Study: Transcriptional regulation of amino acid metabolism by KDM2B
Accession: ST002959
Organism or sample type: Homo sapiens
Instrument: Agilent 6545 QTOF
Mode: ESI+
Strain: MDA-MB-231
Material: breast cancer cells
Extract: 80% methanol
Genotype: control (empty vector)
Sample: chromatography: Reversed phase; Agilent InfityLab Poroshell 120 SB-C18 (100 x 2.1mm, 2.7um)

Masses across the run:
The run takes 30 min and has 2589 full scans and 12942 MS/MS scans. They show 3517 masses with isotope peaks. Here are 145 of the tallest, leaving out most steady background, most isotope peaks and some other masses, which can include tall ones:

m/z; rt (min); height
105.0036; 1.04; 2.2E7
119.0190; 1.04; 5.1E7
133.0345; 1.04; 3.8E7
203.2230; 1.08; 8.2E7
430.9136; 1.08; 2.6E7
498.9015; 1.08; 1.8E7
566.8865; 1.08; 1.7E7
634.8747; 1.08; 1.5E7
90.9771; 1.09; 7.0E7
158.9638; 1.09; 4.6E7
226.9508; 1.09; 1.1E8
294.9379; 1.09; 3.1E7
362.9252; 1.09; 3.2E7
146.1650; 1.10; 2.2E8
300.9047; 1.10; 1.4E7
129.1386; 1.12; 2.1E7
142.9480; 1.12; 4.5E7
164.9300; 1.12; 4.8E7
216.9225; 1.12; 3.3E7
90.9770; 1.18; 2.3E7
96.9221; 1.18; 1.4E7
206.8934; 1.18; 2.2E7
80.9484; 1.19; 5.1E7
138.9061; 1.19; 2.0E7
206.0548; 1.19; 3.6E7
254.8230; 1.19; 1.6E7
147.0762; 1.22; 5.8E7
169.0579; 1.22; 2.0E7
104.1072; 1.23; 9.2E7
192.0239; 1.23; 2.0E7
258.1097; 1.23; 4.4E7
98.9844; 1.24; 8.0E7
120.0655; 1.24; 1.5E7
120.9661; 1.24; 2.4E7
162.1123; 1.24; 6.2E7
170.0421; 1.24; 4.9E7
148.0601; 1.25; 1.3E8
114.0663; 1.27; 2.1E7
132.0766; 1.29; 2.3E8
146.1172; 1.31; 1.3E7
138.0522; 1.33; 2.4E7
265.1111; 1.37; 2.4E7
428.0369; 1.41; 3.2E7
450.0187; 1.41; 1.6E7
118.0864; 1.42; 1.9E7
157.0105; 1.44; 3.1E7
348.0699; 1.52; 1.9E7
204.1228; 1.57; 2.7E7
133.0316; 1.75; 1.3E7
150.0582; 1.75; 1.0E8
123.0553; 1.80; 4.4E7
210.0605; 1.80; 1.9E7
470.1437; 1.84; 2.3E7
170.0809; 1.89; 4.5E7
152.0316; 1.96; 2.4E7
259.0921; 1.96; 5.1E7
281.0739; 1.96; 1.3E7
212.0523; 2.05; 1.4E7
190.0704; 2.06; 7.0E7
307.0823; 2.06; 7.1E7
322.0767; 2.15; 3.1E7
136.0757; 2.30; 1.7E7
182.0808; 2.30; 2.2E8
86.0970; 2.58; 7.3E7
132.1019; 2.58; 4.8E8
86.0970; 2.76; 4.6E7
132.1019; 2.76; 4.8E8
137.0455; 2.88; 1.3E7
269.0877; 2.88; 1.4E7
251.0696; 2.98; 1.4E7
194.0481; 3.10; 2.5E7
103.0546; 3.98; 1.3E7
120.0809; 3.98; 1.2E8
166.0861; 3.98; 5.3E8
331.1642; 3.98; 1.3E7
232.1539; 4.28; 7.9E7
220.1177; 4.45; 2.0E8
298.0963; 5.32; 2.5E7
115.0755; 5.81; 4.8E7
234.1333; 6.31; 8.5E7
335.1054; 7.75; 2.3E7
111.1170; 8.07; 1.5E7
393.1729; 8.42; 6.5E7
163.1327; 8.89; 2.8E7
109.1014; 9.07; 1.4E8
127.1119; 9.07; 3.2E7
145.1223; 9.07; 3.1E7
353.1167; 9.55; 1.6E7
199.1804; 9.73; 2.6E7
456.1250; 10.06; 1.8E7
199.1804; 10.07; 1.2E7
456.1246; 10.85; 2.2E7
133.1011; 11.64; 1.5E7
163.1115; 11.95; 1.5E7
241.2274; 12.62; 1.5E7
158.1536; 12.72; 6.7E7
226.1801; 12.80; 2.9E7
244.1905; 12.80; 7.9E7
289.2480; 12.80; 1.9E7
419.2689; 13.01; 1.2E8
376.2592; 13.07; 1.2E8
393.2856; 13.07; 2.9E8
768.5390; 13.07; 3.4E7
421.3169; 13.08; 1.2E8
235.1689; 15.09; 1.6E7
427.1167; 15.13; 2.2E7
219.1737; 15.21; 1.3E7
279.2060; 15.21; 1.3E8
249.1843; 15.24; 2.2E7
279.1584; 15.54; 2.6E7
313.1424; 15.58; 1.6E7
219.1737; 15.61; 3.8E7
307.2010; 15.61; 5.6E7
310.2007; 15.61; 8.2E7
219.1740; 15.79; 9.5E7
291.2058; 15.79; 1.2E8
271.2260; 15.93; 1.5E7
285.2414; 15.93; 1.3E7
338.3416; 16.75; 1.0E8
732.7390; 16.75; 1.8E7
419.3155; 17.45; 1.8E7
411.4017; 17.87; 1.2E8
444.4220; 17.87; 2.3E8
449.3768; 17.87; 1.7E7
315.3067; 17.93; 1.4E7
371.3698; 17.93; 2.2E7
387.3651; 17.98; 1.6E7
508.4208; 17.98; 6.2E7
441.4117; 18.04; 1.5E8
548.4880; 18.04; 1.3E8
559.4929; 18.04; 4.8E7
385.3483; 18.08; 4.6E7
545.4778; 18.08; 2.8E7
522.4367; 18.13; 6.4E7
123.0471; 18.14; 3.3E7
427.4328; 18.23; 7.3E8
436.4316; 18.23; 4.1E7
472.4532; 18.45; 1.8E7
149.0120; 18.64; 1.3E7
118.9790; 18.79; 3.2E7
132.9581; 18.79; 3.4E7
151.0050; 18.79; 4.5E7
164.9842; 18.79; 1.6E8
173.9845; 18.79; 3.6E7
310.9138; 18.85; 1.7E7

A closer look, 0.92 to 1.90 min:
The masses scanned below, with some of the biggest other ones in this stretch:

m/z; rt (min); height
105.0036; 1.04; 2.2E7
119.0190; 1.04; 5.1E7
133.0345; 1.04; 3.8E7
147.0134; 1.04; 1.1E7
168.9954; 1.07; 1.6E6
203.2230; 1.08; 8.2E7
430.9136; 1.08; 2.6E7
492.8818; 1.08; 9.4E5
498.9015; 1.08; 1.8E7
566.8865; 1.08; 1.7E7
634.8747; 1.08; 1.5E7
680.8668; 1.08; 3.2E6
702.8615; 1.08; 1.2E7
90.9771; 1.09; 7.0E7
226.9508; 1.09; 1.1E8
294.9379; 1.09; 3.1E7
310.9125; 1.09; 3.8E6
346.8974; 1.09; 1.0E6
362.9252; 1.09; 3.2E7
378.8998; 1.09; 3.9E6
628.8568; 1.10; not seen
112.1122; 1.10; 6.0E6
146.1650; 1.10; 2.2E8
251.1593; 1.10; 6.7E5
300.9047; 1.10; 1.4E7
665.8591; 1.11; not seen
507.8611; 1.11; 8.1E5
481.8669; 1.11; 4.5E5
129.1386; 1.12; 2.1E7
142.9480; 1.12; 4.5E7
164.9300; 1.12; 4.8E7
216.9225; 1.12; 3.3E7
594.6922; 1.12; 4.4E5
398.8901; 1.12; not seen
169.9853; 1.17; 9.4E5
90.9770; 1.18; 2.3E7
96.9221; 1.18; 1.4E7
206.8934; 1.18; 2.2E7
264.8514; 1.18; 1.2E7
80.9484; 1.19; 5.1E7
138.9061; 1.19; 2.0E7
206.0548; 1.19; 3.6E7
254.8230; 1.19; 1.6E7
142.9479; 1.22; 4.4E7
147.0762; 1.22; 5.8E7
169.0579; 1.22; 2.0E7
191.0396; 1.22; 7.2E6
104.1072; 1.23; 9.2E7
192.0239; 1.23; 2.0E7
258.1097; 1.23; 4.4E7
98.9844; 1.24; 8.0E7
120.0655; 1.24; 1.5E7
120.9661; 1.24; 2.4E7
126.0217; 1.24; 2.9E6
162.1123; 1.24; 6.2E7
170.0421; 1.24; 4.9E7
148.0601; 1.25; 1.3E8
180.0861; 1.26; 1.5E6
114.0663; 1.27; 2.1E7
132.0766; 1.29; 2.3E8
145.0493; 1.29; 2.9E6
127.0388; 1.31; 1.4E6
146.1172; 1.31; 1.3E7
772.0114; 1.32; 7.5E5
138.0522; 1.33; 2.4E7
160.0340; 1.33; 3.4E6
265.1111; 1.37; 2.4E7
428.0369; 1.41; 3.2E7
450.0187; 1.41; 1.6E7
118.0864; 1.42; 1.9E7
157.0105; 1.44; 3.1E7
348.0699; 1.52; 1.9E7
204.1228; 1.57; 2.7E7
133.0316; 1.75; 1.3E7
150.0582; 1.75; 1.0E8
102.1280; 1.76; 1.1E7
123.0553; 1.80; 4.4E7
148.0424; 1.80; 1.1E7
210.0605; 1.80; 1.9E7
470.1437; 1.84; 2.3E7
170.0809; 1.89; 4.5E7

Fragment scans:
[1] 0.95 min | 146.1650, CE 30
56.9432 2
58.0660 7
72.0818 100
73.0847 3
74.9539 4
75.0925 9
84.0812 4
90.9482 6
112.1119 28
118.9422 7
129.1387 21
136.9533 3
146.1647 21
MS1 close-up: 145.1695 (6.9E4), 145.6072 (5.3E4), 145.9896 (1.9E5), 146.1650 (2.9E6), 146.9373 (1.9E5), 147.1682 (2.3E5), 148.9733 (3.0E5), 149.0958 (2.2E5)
[M+H]+ of C7H19N3, probably spermidine, NCCCCNCCCN. Confidence 0.90.
Assigned peaks: 58.0660: C3H8N+ (loss of C4H12N2); 72.0818: C4H10N+ (piece *CCCCN); 75.0925: C3H11N2+ (loss of C4H9N); 129.1387: C7H17N2+ (loss of NH3); 146.1647: precursor
Possible structures for C7H19N3 [M+H]+ (probability): spermidine, NCCCCNCCCN (0.90); other (0.10)

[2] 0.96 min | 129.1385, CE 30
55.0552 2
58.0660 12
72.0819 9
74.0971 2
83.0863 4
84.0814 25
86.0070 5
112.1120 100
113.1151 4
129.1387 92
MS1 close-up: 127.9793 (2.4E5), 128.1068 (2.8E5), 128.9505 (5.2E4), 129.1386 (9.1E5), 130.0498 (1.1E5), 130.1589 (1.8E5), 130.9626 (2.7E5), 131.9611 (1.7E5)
Appears at about the same time as scan 1, and the two masses fit one molecule, C7H19N3, as [M+H]+ there and [M+H-NH3]+ here. The ion is then C7H17N2+.
Assigned peaks: 58.0660: C3H8N+ (loss of C4H9N); 72.0819: C4H10N+ (loss of C3H7N); 84.0814: C5H10N+ (loss of C2H7N); 112.1120: C7H14N+ (loss of NH3); 129.1387: precursor

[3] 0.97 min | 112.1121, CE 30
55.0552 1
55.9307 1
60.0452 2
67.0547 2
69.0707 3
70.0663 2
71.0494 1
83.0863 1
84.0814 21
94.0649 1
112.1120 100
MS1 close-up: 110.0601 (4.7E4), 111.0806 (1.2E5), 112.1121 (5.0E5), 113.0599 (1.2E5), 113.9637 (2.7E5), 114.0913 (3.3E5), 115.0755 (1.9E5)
Composition C7H14N+; not identified further. May be an in-source fragment. Confidence 1.00.
Assigned peaks: 55.0552: C4H7+ (loss of C3H7N); 67.0547: C5H7+ (loss of C2H7N); 69.0707: C5H9+ (loss of C2H5N); 70.0663: C4H8N+ (loss of C3H6); 83.0863: C6H11+ (loss of CH3N); 84.0814: C5H10N+ (loss of C2H4); 112.1120: precursor

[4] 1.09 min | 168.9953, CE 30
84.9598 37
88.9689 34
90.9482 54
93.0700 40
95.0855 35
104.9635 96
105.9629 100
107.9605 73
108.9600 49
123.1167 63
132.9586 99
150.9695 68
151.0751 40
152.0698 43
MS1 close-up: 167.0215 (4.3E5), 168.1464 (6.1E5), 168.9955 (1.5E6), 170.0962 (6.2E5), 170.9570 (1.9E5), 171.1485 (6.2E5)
Likely inorganic or metal-containing ion. A better scan would help confirm this. Confidence 0.78.

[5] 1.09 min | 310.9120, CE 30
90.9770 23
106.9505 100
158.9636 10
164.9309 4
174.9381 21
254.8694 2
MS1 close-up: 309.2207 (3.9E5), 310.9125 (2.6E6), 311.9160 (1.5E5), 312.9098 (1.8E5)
Likely inorganic or metal-containing ion. Confidence 0.80.

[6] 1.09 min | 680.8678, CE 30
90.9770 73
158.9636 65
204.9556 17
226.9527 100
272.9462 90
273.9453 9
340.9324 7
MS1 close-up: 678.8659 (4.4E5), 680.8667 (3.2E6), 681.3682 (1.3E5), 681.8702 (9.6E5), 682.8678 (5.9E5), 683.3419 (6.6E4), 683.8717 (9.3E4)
Likely inorganic or metal-containing ion. Confidence 0.80.

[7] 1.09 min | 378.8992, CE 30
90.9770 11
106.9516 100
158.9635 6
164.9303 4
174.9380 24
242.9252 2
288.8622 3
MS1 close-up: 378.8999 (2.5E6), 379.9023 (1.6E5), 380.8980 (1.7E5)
Likely inorganic or metal-containing ion. Confidence 0.80.

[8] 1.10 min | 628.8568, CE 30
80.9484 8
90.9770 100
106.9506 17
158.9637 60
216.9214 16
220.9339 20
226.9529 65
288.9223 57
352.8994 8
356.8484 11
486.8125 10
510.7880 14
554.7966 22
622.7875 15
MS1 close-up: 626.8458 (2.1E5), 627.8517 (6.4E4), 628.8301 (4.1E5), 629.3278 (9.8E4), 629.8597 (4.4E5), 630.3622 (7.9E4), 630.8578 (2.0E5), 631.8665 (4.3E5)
Likely inorganic or metal-containing ion. Confidence 0.80.

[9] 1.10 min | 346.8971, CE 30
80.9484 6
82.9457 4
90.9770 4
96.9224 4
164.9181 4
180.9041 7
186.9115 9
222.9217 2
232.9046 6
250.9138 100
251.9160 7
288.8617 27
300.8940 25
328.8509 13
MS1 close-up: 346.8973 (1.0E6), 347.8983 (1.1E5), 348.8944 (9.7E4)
Likely inorganic or metal-containing ion. Confidence 0.80.

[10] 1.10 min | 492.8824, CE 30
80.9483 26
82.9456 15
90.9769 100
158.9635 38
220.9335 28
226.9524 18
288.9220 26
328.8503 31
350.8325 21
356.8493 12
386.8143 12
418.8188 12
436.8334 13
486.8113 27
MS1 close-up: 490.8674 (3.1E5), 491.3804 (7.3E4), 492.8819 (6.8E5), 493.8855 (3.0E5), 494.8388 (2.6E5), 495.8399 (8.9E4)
Likely inorganic or metal-containing ion. Confidence 0.80.

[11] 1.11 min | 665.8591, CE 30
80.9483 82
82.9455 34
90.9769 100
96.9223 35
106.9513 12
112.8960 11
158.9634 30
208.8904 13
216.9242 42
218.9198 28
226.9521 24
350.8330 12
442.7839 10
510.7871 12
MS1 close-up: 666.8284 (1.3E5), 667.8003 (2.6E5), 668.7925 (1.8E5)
Likely inorganic or metal-containing ion. Confidence 0.65.

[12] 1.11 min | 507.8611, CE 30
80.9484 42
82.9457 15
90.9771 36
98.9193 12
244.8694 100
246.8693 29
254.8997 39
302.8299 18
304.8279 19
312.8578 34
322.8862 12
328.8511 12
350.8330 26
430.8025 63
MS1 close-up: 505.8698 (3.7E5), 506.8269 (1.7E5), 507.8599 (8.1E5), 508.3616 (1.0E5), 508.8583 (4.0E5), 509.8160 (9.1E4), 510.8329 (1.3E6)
Likely inorganic or metal-containing ion. Confidence 0.80.

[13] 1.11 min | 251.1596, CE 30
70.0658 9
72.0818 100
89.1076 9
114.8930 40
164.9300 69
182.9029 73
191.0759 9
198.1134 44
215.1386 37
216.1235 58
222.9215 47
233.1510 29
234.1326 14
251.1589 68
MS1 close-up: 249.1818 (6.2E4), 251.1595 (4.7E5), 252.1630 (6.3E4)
Precursor loses H2O to 233.1510, H2O + NH3 to 216.1235. Low-mass fragments fit 89.1076 C4H13N2+, 70.0658 C4H8N+.

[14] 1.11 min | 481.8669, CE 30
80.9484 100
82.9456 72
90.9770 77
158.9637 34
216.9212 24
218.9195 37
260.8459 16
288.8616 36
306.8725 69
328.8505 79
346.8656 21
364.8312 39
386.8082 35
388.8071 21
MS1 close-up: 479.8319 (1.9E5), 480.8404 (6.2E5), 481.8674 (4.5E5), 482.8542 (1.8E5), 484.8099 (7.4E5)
Likely inorganic or metal-containing ion. Confidence 0.80.

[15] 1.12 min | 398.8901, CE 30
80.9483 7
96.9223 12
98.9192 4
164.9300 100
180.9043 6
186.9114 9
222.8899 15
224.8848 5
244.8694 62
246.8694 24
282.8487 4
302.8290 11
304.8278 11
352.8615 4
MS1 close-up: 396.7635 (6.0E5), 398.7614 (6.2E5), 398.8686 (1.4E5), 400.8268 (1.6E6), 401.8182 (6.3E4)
Likely inorganic or metal-containing ion. Confidence 0.65.

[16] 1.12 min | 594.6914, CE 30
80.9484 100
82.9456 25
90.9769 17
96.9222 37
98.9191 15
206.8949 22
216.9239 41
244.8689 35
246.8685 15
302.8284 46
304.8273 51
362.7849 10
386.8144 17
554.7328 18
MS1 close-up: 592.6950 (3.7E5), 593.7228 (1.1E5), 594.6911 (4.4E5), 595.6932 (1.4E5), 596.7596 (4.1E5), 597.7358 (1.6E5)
Likely inorganic or metal-containing ion. Confidence 0.65.

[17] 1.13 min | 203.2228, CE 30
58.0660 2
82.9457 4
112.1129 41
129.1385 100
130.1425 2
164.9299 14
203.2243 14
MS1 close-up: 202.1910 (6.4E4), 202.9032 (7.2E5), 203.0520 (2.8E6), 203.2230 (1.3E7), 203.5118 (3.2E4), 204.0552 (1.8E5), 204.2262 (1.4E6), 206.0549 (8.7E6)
[M+H]+ of C10H26N4, probably Spermine, NCCCNCCCCNCCCN. Confidence 0.90.
Assigned peaks: 129.1385: C7H17N2+ (piece *CCCCNCCCN); 203.2243: precursor
Possible structures for C10H26N4 [M+H]+ (probability): Spermine, NCCCNCCCCNCCCN (0.90); other (0.10)

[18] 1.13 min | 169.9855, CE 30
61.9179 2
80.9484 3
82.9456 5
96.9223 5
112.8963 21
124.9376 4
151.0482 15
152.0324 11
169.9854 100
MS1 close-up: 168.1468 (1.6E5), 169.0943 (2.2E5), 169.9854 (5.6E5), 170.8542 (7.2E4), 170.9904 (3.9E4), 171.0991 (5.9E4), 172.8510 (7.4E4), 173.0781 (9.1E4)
Likely inorganic or metal-containing ion. Confidence 0.65.

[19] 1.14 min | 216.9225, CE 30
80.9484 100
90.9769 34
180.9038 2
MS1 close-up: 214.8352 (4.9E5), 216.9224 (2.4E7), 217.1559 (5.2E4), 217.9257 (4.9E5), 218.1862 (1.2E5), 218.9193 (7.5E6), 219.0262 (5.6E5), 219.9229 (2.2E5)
Reads as salt cluster ion (C2O2ClF3Na3+). Confidence 0.97.

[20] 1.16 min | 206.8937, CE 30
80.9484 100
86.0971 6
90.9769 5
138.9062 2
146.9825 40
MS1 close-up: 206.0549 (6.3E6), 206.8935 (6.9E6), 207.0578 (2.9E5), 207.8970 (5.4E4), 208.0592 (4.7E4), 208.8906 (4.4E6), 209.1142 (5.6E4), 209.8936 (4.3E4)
Likely inorganic or metal-containing ion. Confidence 0.80.

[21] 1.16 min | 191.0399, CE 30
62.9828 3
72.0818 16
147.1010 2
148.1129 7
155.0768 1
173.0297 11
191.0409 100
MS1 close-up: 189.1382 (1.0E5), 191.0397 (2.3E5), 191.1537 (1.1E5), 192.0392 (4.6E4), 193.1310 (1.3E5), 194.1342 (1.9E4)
Precursor loses H2O to 173.0297.

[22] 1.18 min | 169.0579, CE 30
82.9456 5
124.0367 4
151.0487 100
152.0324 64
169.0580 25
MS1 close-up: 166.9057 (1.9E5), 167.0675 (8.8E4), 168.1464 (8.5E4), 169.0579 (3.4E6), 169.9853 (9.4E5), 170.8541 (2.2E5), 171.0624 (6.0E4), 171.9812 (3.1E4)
[M+Na]+ of C5H10N2O3: Glutamine, NC(=O)CCC(N)C(=O)O. Confidence 0.94.
Assigned peaks: 151.0487: C5H8N2NaO2+ (loss of H2O); 152.0324: C5H7NNaO3+ (loss of NH3); 169.0580: precursor
Possible structures for C5H10N2O3 [M+Na]+ (probability): Glutamine, NC(=O)CCC(N)C(=O)O (0.94); other (0.06)

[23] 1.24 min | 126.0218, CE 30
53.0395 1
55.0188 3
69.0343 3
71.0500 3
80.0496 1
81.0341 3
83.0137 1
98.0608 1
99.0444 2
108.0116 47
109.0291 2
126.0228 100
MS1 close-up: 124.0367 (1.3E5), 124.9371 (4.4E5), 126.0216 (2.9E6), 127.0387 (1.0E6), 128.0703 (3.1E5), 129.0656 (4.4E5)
[M+H]+ of C2H7NO3S, probably Taurine, NCCS(=O)(=O)O. Confidence 0.89. Class: Organic sulfonic acids and derivatives.
Assigned peaks: 108.0116: C2H6NO2S+ (loss of H2O); 126.0228: precursor
Possible structures for C2H7NO3S [M+H]+ (probability): Taurine, NCCS(=O)(=O)O (0.89); other (0.11)

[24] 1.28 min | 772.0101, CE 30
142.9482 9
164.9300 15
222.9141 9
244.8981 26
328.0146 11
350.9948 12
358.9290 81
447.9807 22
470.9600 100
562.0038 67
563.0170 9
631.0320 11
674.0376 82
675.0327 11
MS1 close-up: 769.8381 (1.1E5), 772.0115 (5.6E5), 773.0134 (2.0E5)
Precursor loses H3PO4 to 674.0376.

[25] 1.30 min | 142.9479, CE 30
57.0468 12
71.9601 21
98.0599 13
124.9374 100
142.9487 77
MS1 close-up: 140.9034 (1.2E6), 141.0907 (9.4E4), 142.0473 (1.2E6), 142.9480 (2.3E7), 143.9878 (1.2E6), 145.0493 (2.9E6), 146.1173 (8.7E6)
Likely inorganic or metal-containing ion. Confidence 0.65.

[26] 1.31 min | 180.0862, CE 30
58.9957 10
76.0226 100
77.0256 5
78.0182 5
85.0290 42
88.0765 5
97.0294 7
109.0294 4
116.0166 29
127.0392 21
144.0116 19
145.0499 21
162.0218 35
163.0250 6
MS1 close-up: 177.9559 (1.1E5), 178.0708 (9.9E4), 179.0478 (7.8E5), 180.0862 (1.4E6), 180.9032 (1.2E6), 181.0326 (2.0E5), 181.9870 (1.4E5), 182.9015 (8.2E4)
Composition C6H14NO5+; not identified further. A better scan would help confirm this. Some main peaks are unassigned, so the spectrum may be mixed.

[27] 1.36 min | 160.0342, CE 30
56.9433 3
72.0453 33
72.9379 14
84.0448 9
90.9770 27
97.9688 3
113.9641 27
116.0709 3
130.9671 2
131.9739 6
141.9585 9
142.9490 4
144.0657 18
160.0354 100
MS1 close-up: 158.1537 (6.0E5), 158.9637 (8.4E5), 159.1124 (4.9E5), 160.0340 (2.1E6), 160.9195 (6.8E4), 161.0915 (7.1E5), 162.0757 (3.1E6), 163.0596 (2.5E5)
Unassigned.

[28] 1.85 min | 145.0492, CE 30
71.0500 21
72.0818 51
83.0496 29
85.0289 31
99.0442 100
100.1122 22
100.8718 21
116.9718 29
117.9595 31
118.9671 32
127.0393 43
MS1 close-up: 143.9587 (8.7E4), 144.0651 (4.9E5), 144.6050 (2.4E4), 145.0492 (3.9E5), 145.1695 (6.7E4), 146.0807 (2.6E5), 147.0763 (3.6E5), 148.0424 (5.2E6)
This mass peaks at the same time as that of scan 26, which has this ion among its fragments, so it may be a piece formed before the scan. Without that clue: Composition C6H9O4+; not identified further. May be an in-source fragment. Confidence 1.00.
Assigned peaks: 71.0500: C4H7O+ (loss of C2H2O3); 83.0496: C5H7O+ (loss of CH2O3); 85.0289: C4H5O2+ (loss of C2H4O2); 99.0442: C5H7O2+ (loss of CH2O2); 127.0393: C6H7O3+ (loss of H2O)

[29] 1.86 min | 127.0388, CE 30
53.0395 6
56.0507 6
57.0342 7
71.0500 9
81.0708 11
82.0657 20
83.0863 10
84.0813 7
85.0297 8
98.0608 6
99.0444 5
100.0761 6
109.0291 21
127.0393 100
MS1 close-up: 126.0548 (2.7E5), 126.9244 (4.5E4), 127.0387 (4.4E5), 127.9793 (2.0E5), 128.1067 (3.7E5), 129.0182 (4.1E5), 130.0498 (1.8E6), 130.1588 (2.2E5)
Precursor loses H2O to 109.0291, CO to 99.0444, C2H2O to 85.0297, C2H2O3 to 53.0395. Low-mass fragments fit 109.0291 C6H5O2+, 99.0444 C5H7O2+, 71.0500 C4H7O+, 57.0342 C3H5O+.

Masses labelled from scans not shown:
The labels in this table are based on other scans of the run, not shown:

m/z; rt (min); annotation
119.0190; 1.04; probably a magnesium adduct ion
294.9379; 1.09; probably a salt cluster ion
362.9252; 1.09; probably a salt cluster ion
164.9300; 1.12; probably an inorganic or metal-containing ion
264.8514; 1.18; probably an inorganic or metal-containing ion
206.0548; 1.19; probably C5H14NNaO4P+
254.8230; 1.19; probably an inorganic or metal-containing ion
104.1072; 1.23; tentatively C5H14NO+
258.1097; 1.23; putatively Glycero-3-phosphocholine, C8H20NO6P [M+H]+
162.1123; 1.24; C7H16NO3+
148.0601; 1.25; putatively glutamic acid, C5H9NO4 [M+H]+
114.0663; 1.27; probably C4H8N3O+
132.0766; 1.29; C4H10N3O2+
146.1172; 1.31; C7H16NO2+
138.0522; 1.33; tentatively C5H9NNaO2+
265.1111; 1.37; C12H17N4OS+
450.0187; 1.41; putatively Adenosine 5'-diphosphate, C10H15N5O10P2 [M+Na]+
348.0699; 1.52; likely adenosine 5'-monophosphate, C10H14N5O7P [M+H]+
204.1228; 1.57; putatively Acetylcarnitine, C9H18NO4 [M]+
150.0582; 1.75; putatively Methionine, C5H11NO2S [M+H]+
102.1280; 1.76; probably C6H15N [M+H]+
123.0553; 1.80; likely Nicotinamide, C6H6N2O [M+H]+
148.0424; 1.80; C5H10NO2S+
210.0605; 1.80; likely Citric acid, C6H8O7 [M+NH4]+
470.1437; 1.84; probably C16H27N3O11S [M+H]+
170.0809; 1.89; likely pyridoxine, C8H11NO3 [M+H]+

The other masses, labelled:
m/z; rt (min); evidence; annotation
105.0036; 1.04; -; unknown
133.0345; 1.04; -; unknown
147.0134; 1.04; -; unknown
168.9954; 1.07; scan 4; probably an inorganic or metal-containing ion
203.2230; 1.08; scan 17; likely Spermine, C10H26N4 [M+H]+
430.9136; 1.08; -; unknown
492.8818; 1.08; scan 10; probably an inorganic or metal-containing ion
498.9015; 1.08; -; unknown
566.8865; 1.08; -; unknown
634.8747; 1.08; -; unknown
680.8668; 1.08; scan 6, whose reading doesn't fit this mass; unknown
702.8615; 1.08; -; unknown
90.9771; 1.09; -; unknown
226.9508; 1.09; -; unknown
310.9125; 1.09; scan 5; probably an inorganic or metal-containing ion
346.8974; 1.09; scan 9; probably an inorganic or metal-containing ion
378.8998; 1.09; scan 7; probably an inorganic or metal-containing ion
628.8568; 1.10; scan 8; probably an inorganic or metal-containing ion (not in the survey scan, so doubtful)
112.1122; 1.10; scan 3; C7H14N+
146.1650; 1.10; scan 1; likely spermidine, C7H19N3 [M+H]+
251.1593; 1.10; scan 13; unknown
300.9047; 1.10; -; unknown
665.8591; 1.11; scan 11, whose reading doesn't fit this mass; unknown
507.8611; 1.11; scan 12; probably an inorganic or metal-containing ion
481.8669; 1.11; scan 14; probably an inorganic or metal-containing ion
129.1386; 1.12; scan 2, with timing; probably [M+H-NH3]+ of the molecule that gives 146.1650 (likely spermidine)
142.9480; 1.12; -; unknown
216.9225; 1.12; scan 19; probably a salt cluster ion
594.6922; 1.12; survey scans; probably an isotope peak of 592.6958
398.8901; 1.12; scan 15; probably an inorganic or metal-containing ion (not in the survey scan, so doubtful)
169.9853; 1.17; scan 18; probably an inorganic or metal-containing ion
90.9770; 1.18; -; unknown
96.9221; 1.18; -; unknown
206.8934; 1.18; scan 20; probably an inorganic or metal-containing ion
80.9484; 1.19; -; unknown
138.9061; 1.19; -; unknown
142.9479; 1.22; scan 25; probably an inorganic or metal-containing ion
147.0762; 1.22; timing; probably [M+H]+ of the molecule that gives 169.0579 (Glutamine)
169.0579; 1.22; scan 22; Glutamine, C5H10N2O3 [M+Na]+
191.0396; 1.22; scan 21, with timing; probably [M+2Na-H]+ of the molecule that gives 169.0579 (Glutamine)
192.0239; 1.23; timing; probably [M+2Na-H]+ of the molecule that gives 148.0601 (putatively glutamic acid)
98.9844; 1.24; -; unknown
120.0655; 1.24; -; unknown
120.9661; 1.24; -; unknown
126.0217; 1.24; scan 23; likely Taurine, C2H7NO3S [M+H]+
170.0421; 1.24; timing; probably [M+Na]+ of the molecule that gives 148.0601 (putatively glutamic acid)
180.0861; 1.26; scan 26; probably C6H14NO5+ (the spectrum may be mixed)
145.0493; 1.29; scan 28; C6H9O4+
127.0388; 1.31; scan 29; unknown
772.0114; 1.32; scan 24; unknown
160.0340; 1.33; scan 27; unknown
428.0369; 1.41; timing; probably [M+H]+ of the molecule that gives 450.0187 (putatively Adenosine 5'-diphosphate)
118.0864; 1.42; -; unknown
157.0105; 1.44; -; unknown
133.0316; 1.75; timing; probably [M+H-NH3]+ of the molecule that gives 150.0582 (putatively Methionine)

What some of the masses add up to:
- At 1.10 min, 2 masses probably come from one molecule, likely spermidine (C7H19N3): 146.1650 [M+H]+ and 129.1386 [M+H-NH3]+.
- At 1.22 min, 3 masses probably come from one molecule, Glutamine (C5H10N2O3): 169.0579 [M+Na]+, 147.0762 [M+H]+ and 191.0396 [M+2Na-H]+.
- At 1.25 min, 3 masses probably come from one molecule, putatively glutamic acid (C5H9NO4): 148.0601 [M+H]+, 170.0421 [M+Na]+ and 192.0239 [M+2Na-H]+.
- At 1.41 min, 2 masses probably come from one molecule, putatively Adenosine 5'-diphosphate (C10H15N5O10P2): 450.0187 [M+Na]+ and 428.0369 [M+H]+.
- At 1.75 min, 2 masses probably come from one molecule, putatively Methionine (C5H11NO2S): 150.0582 [M+H]+ and 133.0316 [M+H-NH3]+.